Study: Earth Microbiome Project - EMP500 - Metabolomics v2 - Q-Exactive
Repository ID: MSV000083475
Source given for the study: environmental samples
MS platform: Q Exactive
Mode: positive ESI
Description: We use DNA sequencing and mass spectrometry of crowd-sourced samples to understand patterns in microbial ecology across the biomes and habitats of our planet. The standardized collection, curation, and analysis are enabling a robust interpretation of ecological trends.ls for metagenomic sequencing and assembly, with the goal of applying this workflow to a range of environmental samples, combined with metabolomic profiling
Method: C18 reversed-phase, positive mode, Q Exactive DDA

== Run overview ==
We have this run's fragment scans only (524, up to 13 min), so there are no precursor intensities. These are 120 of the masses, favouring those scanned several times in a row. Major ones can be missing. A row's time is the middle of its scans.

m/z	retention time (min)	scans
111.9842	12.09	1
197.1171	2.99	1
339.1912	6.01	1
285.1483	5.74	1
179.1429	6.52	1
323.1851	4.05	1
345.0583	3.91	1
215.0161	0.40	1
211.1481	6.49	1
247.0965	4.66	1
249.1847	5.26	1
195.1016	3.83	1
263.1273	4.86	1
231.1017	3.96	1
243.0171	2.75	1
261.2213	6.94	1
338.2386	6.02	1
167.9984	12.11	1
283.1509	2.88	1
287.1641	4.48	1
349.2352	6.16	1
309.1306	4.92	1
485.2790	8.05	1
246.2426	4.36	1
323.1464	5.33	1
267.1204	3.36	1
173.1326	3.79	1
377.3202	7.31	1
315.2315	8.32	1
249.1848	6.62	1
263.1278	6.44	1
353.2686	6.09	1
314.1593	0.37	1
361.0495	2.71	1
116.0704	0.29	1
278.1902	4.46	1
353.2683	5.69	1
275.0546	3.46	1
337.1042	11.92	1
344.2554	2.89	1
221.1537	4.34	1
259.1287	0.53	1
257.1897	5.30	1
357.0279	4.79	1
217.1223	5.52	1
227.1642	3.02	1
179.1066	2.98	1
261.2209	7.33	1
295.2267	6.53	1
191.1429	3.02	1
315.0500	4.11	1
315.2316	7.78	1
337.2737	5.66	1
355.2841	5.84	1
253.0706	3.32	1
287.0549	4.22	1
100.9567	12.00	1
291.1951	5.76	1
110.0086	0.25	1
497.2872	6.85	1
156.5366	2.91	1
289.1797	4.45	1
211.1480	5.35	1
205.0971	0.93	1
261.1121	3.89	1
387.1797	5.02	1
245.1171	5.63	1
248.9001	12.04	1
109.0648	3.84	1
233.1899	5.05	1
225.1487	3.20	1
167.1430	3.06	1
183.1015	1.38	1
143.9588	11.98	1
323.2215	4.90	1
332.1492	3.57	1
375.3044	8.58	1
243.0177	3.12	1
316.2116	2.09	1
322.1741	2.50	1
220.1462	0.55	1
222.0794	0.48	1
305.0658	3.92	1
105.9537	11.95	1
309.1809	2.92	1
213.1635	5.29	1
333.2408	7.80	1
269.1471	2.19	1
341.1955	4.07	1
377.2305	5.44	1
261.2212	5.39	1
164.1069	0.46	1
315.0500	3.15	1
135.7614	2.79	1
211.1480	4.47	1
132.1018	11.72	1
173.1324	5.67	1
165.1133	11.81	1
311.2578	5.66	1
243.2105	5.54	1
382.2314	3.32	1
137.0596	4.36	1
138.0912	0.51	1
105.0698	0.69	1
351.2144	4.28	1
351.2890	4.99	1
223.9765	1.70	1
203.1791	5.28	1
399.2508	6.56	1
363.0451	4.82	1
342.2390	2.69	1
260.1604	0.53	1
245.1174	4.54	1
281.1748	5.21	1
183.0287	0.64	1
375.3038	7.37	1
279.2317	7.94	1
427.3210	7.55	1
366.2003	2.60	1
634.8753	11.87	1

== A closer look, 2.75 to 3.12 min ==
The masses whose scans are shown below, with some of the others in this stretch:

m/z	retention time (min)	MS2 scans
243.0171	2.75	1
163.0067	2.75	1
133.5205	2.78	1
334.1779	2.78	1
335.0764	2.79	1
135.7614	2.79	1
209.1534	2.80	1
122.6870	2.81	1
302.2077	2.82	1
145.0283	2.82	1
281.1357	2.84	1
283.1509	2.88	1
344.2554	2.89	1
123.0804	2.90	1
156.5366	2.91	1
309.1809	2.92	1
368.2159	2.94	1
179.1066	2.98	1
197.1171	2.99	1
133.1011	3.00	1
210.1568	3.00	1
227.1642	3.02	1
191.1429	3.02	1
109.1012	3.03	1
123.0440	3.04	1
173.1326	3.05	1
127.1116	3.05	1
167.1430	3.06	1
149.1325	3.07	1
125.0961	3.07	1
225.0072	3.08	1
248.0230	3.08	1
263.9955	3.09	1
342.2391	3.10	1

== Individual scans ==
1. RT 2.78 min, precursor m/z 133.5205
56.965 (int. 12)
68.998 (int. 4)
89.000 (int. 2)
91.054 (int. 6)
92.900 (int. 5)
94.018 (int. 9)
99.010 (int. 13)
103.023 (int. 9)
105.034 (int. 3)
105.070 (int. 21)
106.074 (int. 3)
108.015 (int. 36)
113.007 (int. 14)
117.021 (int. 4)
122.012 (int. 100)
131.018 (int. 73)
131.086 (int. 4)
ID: Unassigned.

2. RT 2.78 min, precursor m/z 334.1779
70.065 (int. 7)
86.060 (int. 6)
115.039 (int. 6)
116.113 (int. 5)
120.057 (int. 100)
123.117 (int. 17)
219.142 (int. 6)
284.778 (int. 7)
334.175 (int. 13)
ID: Likely formula C16H28ClNO4 ([M+H]+, ion C16H29ClNO4+). Confidence 0.74.
Structure candidates for C16H28ClNO4 [M+H]+, most likely first: CC1(C)CC(OC(=O)CCCC(=O)O)CC(C)(C)N1CCCl (in silico): 0.14; not listed: 0.86
Peak assignments: 70.065 = C4H8N+; 86.060 = C4H8NO+; 115.039 = C5H7O3+; 120.057 = C5H11ClN+; 123.117 = C9H15+; 334.175 = precursor

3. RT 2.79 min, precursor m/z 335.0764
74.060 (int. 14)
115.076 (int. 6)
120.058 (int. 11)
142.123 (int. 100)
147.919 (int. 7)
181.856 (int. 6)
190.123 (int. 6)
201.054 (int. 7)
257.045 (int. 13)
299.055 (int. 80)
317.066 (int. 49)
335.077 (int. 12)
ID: Best ion formula, uncertain: C16H15O8+. Confidence 0.73.
Peak assignments: 120.058 = C8H8O+•; 201.054 = C12H9O3+; 257.045 = C14H9O5+ (loss of C2H6O3); 299.055 = C16H11O6+ (loss of 2 H2O); 317.066 = C16H13O7+ (loss of H2O); 335.077 = precursor

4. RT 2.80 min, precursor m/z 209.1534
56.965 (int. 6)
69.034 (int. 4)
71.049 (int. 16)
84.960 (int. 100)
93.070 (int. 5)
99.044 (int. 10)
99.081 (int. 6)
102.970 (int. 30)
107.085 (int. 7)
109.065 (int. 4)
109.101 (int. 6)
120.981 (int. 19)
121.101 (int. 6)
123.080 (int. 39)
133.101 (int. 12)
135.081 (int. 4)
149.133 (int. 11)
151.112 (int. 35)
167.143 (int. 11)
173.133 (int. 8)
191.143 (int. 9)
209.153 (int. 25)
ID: Likely formula C13H20O2 ([M+H]+, ion C13H21O2+).

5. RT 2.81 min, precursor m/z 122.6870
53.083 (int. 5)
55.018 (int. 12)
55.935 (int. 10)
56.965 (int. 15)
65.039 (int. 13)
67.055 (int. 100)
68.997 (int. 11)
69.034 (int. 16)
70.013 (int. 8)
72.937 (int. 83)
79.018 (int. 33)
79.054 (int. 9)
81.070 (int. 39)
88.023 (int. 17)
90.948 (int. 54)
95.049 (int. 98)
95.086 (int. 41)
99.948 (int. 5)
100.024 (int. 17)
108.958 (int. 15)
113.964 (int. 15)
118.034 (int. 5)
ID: No annotation.

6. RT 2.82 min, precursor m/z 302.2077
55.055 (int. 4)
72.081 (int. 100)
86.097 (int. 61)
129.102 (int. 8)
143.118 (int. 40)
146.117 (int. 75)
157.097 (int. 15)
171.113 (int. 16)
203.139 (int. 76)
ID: Likely formula C14H27N3O4 ([M+H]+, ion C14H28N3O4+). Confidence 0.98.
Peak assignments: 55.055 = C4H7+; 72.081 = C4H10N+; 86.097 = C5H12N+; 129.102 = C6H13N2O+; 143.118 = C7H15N2O+; 146.117 = C7H16NO2+; 157.097 = C7H13N2O2+; 171.113 = C8H15N2O2+; 203.139 = C9H19N2O3+ (loss of C5H9NO)

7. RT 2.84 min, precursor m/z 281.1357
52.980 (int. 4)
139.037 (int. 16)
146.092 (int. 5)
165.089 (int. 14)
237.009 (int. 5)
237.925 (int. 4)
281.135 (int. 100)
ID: Best ion formula, uncertain: C13H22NaO5+. This scan alone may not settle the call. Confidence 0.80.
Peak assignments: 139.037 = C5H8NaO3+; 165.089 = C8H14NaO2+; 281.135 = precursor

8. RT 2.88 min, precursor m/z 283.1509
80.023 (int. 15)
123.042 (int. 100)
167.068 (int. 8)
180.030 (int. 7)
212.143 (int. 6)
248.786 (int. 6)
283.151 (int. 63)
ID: Best ion formula, uncertain: C13H24NaO5+. This scan alone may not settle the call. Confidence 0.63.
Peak assignments: 123.042 = C5H8NaO2+; 167.068 = C7H12NaO3+; 283.151 = precursor

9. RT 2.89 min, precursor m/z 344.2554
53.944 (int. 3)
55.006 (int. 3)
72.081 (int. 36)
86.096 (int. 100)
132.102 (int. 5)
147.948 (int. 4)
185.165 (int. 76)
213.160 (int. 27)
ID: Likely formula C17H33N3O4 ([M+H]+, ion C17H34N3O4+). Confidence 0.98.
Structure candidates for C17H33N3O4 [M+H]+, most likely first: Val-Ile-Ile, CCC(C)C(NC(=O)C(NC(=O)C(N)C(C)C)C(C)CC)C(=O)O: 0.06; Val-Ile-Leu, CCC(C)C(NC(=O)C(N)C(C)C)C(=O)NC(CC(C)C)C(=O)O: 0.04; Val-Leu-Ile, CCC(C)C(NC(=O)C(CC(C)C)NC(=O)C(N)C(C)C)C(=O)O: 0.03; not listed: 0.87
Peak assignments: 72.081 = C4H10N+; 86.096 = C5H12N+; 132.102 = C6H14NO2+; 185.165 = C10H21N2O+; 213.160 = C11H21N2O2+

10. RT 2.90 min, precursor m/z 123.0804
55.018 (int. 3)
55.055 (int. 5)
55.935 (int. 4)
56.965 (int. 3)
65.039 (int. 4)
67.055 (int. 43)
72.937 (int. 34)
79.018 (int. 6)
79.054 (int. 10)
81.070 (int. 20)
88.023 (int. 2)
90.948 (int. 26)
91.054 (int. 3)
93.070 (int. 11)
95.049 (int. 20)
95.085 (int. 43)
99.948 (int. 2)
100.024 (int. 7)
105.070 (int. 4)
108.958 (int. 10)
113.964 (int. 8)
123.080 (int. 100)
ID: The ion is C8H11O+. Confidence 1.00.
Peak assignments: 55.018 = C3H3O+ (loss of C5H8); 55.055 = C4H7+ (loss of C4H4O); 65.039 = C5H5+ (loss of C3H6O); 67.055 = C5H7+ (loss of C3H4O); 79.018 = C5H3O+ (loss of C3H8); 79.054 = C6H7+ (loss of C2H4O); 81.070 = C6H9+ (loss of C2H2O); 91.054 = C7H7+ (loss of CH4O); 93.070 = C7H9+ (loss of CH2O); 95.049 = C6H7O+ (loss of C2H4); 95.085 = C7H11+ (loss of CO); 105.070 = C8H9+ (loss of H2O); 123.080 = precursor

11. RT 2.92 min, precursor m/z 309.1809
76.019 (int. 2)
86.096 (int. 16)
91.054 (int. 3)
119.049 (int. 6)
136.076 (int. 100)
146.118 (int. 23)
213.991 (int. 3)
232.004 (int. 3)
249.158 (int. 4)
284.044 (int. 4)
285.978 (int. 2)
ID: Likely formula C16H24N2O4 ([M+H]+, ion C16H25N2O4+). Confidence 0.99. Class: Carboxylic acids and derivatives.
Structure candidates for C16H24N2O4 [M+H]+, most likely first: COC(=O)C(CC(C)C)NC(=O)C(N)Cc1ccc(O)cc1 (in silico): 0.21; not listed: 0.79
Peak assignments: 86.096 = C5H12N+; 119.049 = C8H7O+; 136.076 = C8H10NO+; 146.118 = C7H16NO2+

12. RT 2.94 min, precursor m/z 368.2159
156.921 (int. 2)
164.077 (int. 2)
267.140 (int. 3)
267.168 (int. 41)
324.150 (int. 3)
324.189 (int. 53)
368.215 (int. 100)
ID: The ion is C16H31N3NaO5+. This scan alone may not settle the call. Confidence 0.94.
Structure candidates for C16H31N3O5 [M+Na]+, most likely first: Thr-Ile-Ile, CCC(C)C(NC(=O)C(NC(=O)C(N)C(C)O)C(C)CC)C(=O)O: 0.10; Thr-Leu-Leu, CC(C)CC(NC(=O)C(CC(C)C)NC(=O)C(N)C(C)O)C(=O)O: 0.06; not listed: 0.84
Peak assignments: 267.168 = C12H24N2NaO3+; 324.189 = C14H27N3NaO4+ (loss of C2H4O); 368.215 = precursor

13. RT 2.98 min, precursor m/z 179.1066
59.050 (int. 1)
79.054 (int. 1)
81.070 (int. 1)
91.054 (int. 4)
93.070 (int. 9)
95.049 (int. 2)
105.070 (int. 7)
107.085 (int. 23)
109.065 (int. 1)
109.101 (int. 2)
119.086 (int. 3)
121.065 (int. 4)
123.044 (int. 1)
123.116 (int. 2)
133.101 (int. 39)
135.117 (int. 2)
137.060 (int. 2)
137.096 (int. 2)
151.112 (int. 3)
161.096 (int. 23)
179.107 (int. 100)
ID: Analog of Loliolide (CC1(C)CC(O)CC2(C)OC(=O)C=C12); mass difference -18.0106, -H2O. (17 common, 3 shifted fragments) That gives C11H15O2+. Likely change: water lost: an anhydro form, or an in-source dehydration ion of the same compound. The formula is firmer than the structure.
Peak assignments: 79.054 = C6H7+; 81.070 = C6H9+ (loss of C5H6O2); 91.054 = C7H7+ (loss of C4H8O2); 93.070 = C7H9+ (loss of C4H6O2); 95.049 = C6H7O+ (loss of C5H8O); 105.070 = C8H9+ (loss of C3H6O2); 107.085 = C8H11+ (loss of C3H4O2); 109.065 = C7H9O+ (loss of C4H6O); 109.101 = C8H13+ (loss of C3H2O2); 119.086 = C9H11+ (loss of C2H4O2); 121.065 = C8H9O+ (loss of C3H6O); 123.044 = C7H7O2+ (loss of C4H8); 123.116 = C9H15+ (loss of C2O2); 133.101 = C10H13+ (loss of CH2O2); 135.117 = C10H15+ (loss of CO2); 137.060 = C8H9O2+ (loss of C3H6); 137.096 = C9H13O+ (loss of C2H2O); 151.112 = C10H15O+ (loss of CO); 161.096 = C11H13O+ (loss of H2O); 179.107 = precursor

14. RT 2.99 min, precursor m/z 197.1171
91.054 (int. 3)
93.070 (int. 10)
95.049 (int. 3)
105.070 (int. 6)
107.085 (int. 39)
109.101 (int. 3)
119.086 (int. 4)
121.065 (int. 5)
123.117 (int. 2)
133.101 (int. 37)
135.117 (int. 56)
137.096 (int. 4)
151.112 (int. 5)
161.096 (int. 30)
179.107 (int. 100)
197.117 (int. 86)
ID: Level 2: Loliolide | C11H16O3 | [M+H]+ | CC1(C)CC(O)CC2(C)OC(=O)C=C12.
Peak assignments: 91.054 = C7H7+; 93.070 = C7H9+; 95.049 = C6H7O+; 105.070 = C8H9+ (loss of C3H8O3); 107.085 = C8H11+ (loss of C3H6O3); 109.101 = C8H13+ (loss of C3H4O3); 119.086 = C9H11+ (loss of C2H6O3); 121.065 = C8H9O+ (loss of C3H8O2); 123.117 = C9H15+ (loss of C2H2O3); 133.101 = C10H13+ (loss of CH2O2 + H2O); 135.117 = C10H15+ (loss of CH2O3); 137.096 = C9H13O+ (loss of C2H4O2); 151.112 = C10H15O+ (loss of CH2O2); 161.096 = C11H13O+ (loss of 2 H2O); 179.107 = C11H15O2+ (loss of H2O); 197.117 = precursor

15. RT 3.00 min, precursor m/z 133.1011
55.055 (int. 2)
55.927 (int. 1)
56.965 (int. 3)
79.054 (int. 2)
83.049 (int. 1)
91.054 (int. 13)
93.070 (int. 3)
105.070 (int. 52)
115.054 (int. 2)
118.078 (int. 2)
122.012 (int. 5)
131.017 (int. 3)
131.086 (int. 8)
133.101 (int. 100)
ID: The ion is C10H13+. Confidence 1.00.
Peak assignments: 55.055 = C4H7+ (loss of C6H6); 91.054 = C7H7+ (loss of C3H6); 93.070 = C7H9+ (loss of C3H4); 105.070 = C8H9+ (loss of C2H4); 133.101 = precursor

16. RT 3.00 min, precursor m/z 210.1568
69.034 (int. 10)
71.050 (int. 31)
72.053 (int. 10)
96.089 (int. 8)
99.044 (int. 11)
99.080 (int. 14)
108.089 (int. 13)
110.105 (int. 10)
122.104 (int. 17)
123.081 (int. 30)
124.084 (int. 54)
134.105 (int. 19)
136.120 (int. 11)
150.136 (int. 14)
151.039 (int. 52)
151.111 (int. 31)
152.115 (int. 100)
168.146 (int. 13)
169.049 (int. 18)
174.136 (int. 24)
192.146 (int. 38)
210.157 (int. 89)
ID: The ion is C13H21O2+. What was isolated is the M+1 isotope of that ion.

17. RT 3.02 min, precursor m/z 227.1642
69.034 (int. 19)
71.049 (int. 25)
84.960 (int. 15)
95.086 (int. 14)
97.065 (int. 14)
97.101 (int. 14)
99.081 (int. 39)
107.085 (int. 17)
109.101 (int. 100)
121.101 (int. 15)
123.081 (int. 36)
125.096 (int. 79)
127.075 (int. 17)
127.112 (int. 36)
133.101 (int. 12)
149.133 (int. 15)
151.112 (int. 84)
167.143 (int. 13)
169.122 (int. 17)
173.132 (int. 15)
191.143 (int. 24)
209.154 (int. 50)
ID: Likely formula C13H22O3 ([M+H]+, ion C13H23O3+). Confidence 0.88.
Structure candidates for C13H22O3 [M+H]+, most likely first: 6,6-dimethyl-2,5,10-undecanetrione, CC(=O)CCCC(C)(C)C(=O)CCC(C)=O: 0.19; not listed: 0.81
Peak assignments: 69.034 = C4H5O+; 71.049 = C4H7O+; 95.086 = C7H11+; 97.065 = C6H9O+; 97.101 = C7H13+; 99.081 = C6H11O+; 107.085 = C8H11+; 109.101 = C8H13+; 121.101 = C9H13+; 123.081 = C8H11O+; 125.096 = C8H13O+; 127.075 = C7H11O2+; 127.112 = C8H15O+; 133.101 = C10H13+; 149.133 = C11H17+ (loss of C2H6O3); 151.112 = C10H15O+ (loss of C3H8O2); 167.143 = C11H19O+ (loss of C2H4O2); 169.122 = C10H17O2+ (loss of C3H6O); 173.132 = C13H17+ (loss of 3 H2O); 191.143 = C13H19O+ (loss of 2 H2O); 209.154 = C13H21O2+ (loss of H2O)

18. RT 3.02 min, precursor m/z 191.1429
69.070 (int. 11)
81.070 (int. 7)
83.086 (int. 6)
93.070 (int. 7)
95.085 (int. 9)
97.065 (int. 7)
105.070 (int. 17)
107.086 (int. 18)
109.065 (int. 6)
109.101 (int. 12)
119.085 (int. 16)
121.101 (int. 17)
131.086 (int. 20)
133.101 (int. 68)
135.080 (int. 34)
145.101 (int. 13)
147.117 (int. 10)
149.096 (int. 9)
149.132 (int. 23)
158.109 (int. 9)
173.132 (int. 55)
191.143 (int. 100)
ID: Appears at about the same time as scan 17, and together they fit one molecule, C13H22O3, as [M+H]+ there and [M+H-2H2O]+ here. So this ion is probably C13H19O+.
Peak assignments: 69.070 = C5H9+; 81.070 = C6H9+; 83.086 = C6H11+; 93.070 = C7H9+ (loss of C6H10O); 95.085 = C7H11+ (loss of C6H8O); 97.065 = C6H9O+ (loss of C7H10); 105.070 = C8H9+ (loss of C5H10O); 107.086 = C8H11+ (loss of C5H8O); 109.065 = C7H9O+ (loss of C6H10); 109.101 = C8H13+ (loss of C5H6O); 119.085 = C9H11+ (loss of C4H8O); 121.101 = C9H13+ (loss of C4H6O); 131.086 = C10H11+ (loss of C3H8O); 133.101 = C10H13+ (loss of C3H6O); 135.080 = C9H11O+ (loss of C4H8); 145.101 = C11H13+ (loss of C2H6O); 147.117 = C11H15+ (loss of C2H4O); 149.096 = C10H13O+ (loss of C3H6); 149.132 = C11H17+ (loss of C2H2O); 158.109 = C12H14+•; 173.132 = C13H17+ (loss of H2O); 191.143 = precursor

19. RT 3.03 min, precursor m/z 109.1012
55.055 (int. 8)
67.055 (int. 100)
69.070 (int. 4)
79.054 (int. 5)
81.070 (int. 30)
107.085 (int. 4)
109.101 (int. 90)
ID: The ion is C8H13+. Confidence 1.00.
Peak assignments: 55.055 = C4H7+ (loss of C4H6); 67.055 = C5H7+ (loss of C3H6); 69.070 = C5H9+ (loss of C3H4); 79.054 = C6H7+ (loss of C2H6); 81.070 = C6H9+ (loss of C2H4); 109.101 = precursor

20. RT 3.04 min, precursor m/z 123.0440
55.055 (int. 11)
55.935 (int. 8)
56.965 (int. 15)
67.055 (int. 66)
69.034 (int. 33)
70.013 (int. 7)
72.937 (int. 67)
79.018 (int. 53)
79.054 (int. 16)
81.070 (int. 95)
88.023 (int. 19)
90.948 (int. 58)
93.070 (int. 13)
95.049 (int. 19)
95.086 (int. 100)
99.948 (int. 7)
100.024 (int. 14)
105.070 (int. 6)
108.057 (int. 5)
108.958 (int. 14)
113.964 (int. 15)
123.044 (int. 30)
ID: The ion is C7H7O2+.

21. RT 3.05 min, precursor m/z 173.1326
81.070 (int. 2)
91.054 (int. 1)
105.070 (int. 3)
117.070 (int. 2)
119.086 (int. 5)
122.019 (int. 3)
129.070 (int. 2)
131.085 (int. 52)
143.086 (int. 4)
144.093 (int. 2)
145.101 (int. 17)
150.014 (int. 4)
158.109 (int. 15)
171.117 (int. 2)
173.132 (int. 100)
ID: The ion is C13H17+. Confidence 1.00.
Peak assignments: 81.070 = C6H9+ (loss of C7H8); 105.070 = C8H9+ (loss of C5H8); 119.086 = C9H11+ (loss of C4H6); 129.070 = C10H9+ (loss of C3H8); 131.085 = C10H11+ (loss of C3H6); 143.086 = C11H11+ (loss of C2H6); 145.101 = C11H13+ (loss of C2H4); 158.109 = C12H14+•; 173.132 = precursor

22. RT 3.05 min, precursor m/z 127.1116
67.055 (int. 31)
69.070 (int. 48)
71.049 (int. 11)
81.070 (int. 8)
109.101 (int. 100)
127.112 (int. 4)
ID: The ion is C8H15O+. Confidence 1.00.
Peak assignments: 67.055 = C5H7+ (loss of C3H8O); 69.070 = C5H9+ (loss of C3H6O); 71.049 = C4H7O+ (loss of C4H8); 81.070 = C6H9+ (loss of C2H6O); 109.101 = C8H13+ (loss of H2O); 127.112 = precursor

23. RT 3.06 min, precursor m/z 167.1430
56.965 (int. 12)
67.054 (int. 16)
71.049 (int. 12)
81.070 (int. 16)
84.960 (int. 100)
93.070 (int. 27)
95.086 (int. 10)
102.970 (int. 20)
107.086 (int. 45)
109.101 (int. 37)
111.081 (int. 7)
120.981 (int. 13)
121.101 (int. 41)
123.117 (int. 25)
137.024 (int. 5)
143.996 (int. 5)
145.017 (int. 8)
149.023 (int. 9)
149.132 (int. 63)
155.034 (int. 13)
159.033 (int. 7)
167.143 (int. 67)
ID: The ion is C11H19O+. Confidence 1.00.
Peak assignments: 67.054 = C5H7+; 71.049 = C4H7O+ (loss of C7H12); 81.070 = C6H9+ (loss of C5H10O); 93.070 = C7H9+ (loss of C4H10O); 95.086 = C7H11+ (loss of C4H8O); 107.086 = C8H11+ (loss of C3H8O); 109.101 = C8H13+ (loss of C3H6O); 111.081 = C7H11O+ (loss of C4H8); 121.101 = C9H13+ (loss of C2H6O); 123.117 = C9H15+ (loss of C2H4O); 149.132 = C11H17+ (loss of H2O); 167.143 = precursor

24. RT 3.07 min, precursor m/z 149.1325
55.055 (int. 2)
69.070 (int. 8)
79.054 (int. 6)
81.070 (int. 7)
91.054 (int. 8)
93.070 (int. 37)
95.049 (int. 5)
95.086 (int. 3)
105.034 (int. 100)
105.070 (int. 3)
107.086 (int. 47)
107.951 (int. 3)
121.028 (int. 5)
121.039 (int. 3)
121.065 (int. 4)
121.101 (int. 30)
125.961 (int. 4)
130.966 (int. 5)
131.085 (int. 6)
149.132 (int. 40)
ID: The ion is C11H17+. Confidence 1.00.
Peak assignments: 69.070 = C5H9+ (loss of C6H8); 79.054 = C6H7+ (loss of C5H10); 81.070 = C6H9+ (loss of C5H8); 91.054 = C7H7+ (loss of C4H10); 93.070 = C7H9+ (loss of C4H8); 107.086 = C8H11+ (loss of C3H6); 121.101 = C9H13+ (loss of C2H4); 149.132 = precursor

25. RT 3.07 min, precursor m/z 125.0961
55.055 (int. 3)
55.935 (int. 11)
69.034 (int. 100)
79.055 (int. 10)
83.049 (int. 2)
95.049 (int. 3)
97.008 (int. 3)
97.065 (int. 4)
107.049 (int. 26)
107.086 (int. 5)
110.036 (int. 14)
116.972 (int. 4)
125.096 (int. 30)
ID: The ion is C8H13O+. Confidence 0.99.
Peak assignments: 69.034 = C4H5O+ (loss of C4H8); 79.055 = C6H7+ (loss of C2H6O); 107.086 = C8H11+ (loss of H2O); 125.096 = precursor

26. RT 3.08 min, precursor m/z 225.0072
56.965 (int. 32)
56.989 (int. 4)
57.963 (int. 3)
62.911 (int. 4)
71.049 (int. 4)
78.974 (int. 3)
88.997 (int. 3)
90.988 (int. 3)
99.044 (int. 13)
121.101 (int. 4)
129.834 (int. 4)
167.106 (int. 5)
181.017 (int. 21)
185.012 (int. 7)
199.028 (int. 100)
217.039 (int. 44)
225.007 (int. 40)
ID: Likely calcium adduct ion: CaC8H9O5+. Confidence 0.83.

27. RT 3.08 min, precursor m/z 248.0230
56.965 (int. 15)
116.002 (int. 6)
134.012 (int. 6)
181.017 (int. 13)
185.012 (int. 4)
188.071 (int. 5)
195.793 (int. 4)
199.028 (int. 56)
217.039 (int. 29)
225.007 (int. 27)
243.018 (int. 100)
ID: Likely metal adduct ion. Confidence 0.85.

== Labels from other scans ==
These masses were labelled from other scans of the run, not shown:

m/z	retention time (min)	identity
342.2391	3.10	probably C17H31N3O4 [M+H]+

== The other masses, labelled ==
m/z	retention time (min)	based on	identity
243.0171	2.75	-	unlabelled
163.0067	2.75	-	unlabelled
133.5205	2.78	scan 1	unlabelled
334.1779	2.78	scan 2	probably C16H28ClNO4 [M+H]+
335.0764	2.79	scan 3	tentatively C16H15O8+
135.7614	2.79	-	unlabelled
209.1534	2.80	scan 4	probably C13H20O2 [M+H]+
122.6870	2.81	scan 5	unlabelled
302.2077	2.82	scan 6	probably C14H27N3O4 [M+H]+
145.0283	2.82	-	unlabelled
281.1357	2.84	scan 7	tentatively C13H22NaO5+
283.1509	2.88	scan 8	tentatively C13H24NaO5+
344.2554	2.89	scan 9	probably C17H33N3O4 [M+H]+
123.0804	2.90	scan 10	C8H11O+
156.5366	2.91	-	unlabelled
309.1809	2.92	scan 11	probably C16H24N2O4 [M+H]+
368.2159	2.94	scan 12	probably C16H31N3NaO5+
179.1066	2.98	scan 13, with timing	probably [M+H-H2O]+ of the molecule that gives 197.1171 (putatively Loliolide)
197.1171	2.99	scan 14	putatively Loliolide, C11H16O3 [M+H]+
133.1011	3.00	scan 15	C10H13+
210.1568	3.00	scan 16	perhaps an isotope peak of C13H21O2+
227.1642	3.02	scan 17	probably C13H22O3 [M+H]+
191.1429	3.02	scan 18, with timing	probably [M+H-2H2O]+ of the molecule that gives 227.1642 (C13H22O3)
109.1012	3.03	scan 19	C8H13+
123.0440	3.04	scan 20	probably C7H7O2+
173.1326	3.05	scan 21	C13H17+
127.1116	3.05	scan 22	C8H15O+
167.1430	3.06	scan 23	C11H19O+
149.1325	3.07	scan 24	C11H17+
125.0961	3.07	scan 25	C8H13O+
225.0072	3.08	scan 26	probably a calcium adduct ion
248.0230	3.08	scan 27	probably a metal adduct ion
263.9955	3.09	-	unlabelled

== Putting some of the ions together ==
- At 2.99 min, 2 masses probably come from one molecule, putatively Loliolide (C11H16O3): 197.1171 [M+H]+ and 179.1066 [M+H-H2O]+.
- At 3.02 min, 2 masses probably come from one molecule, C13H22O3: 227.1642 [M+H]+ and 191.1429 [M+H-2H2O]+.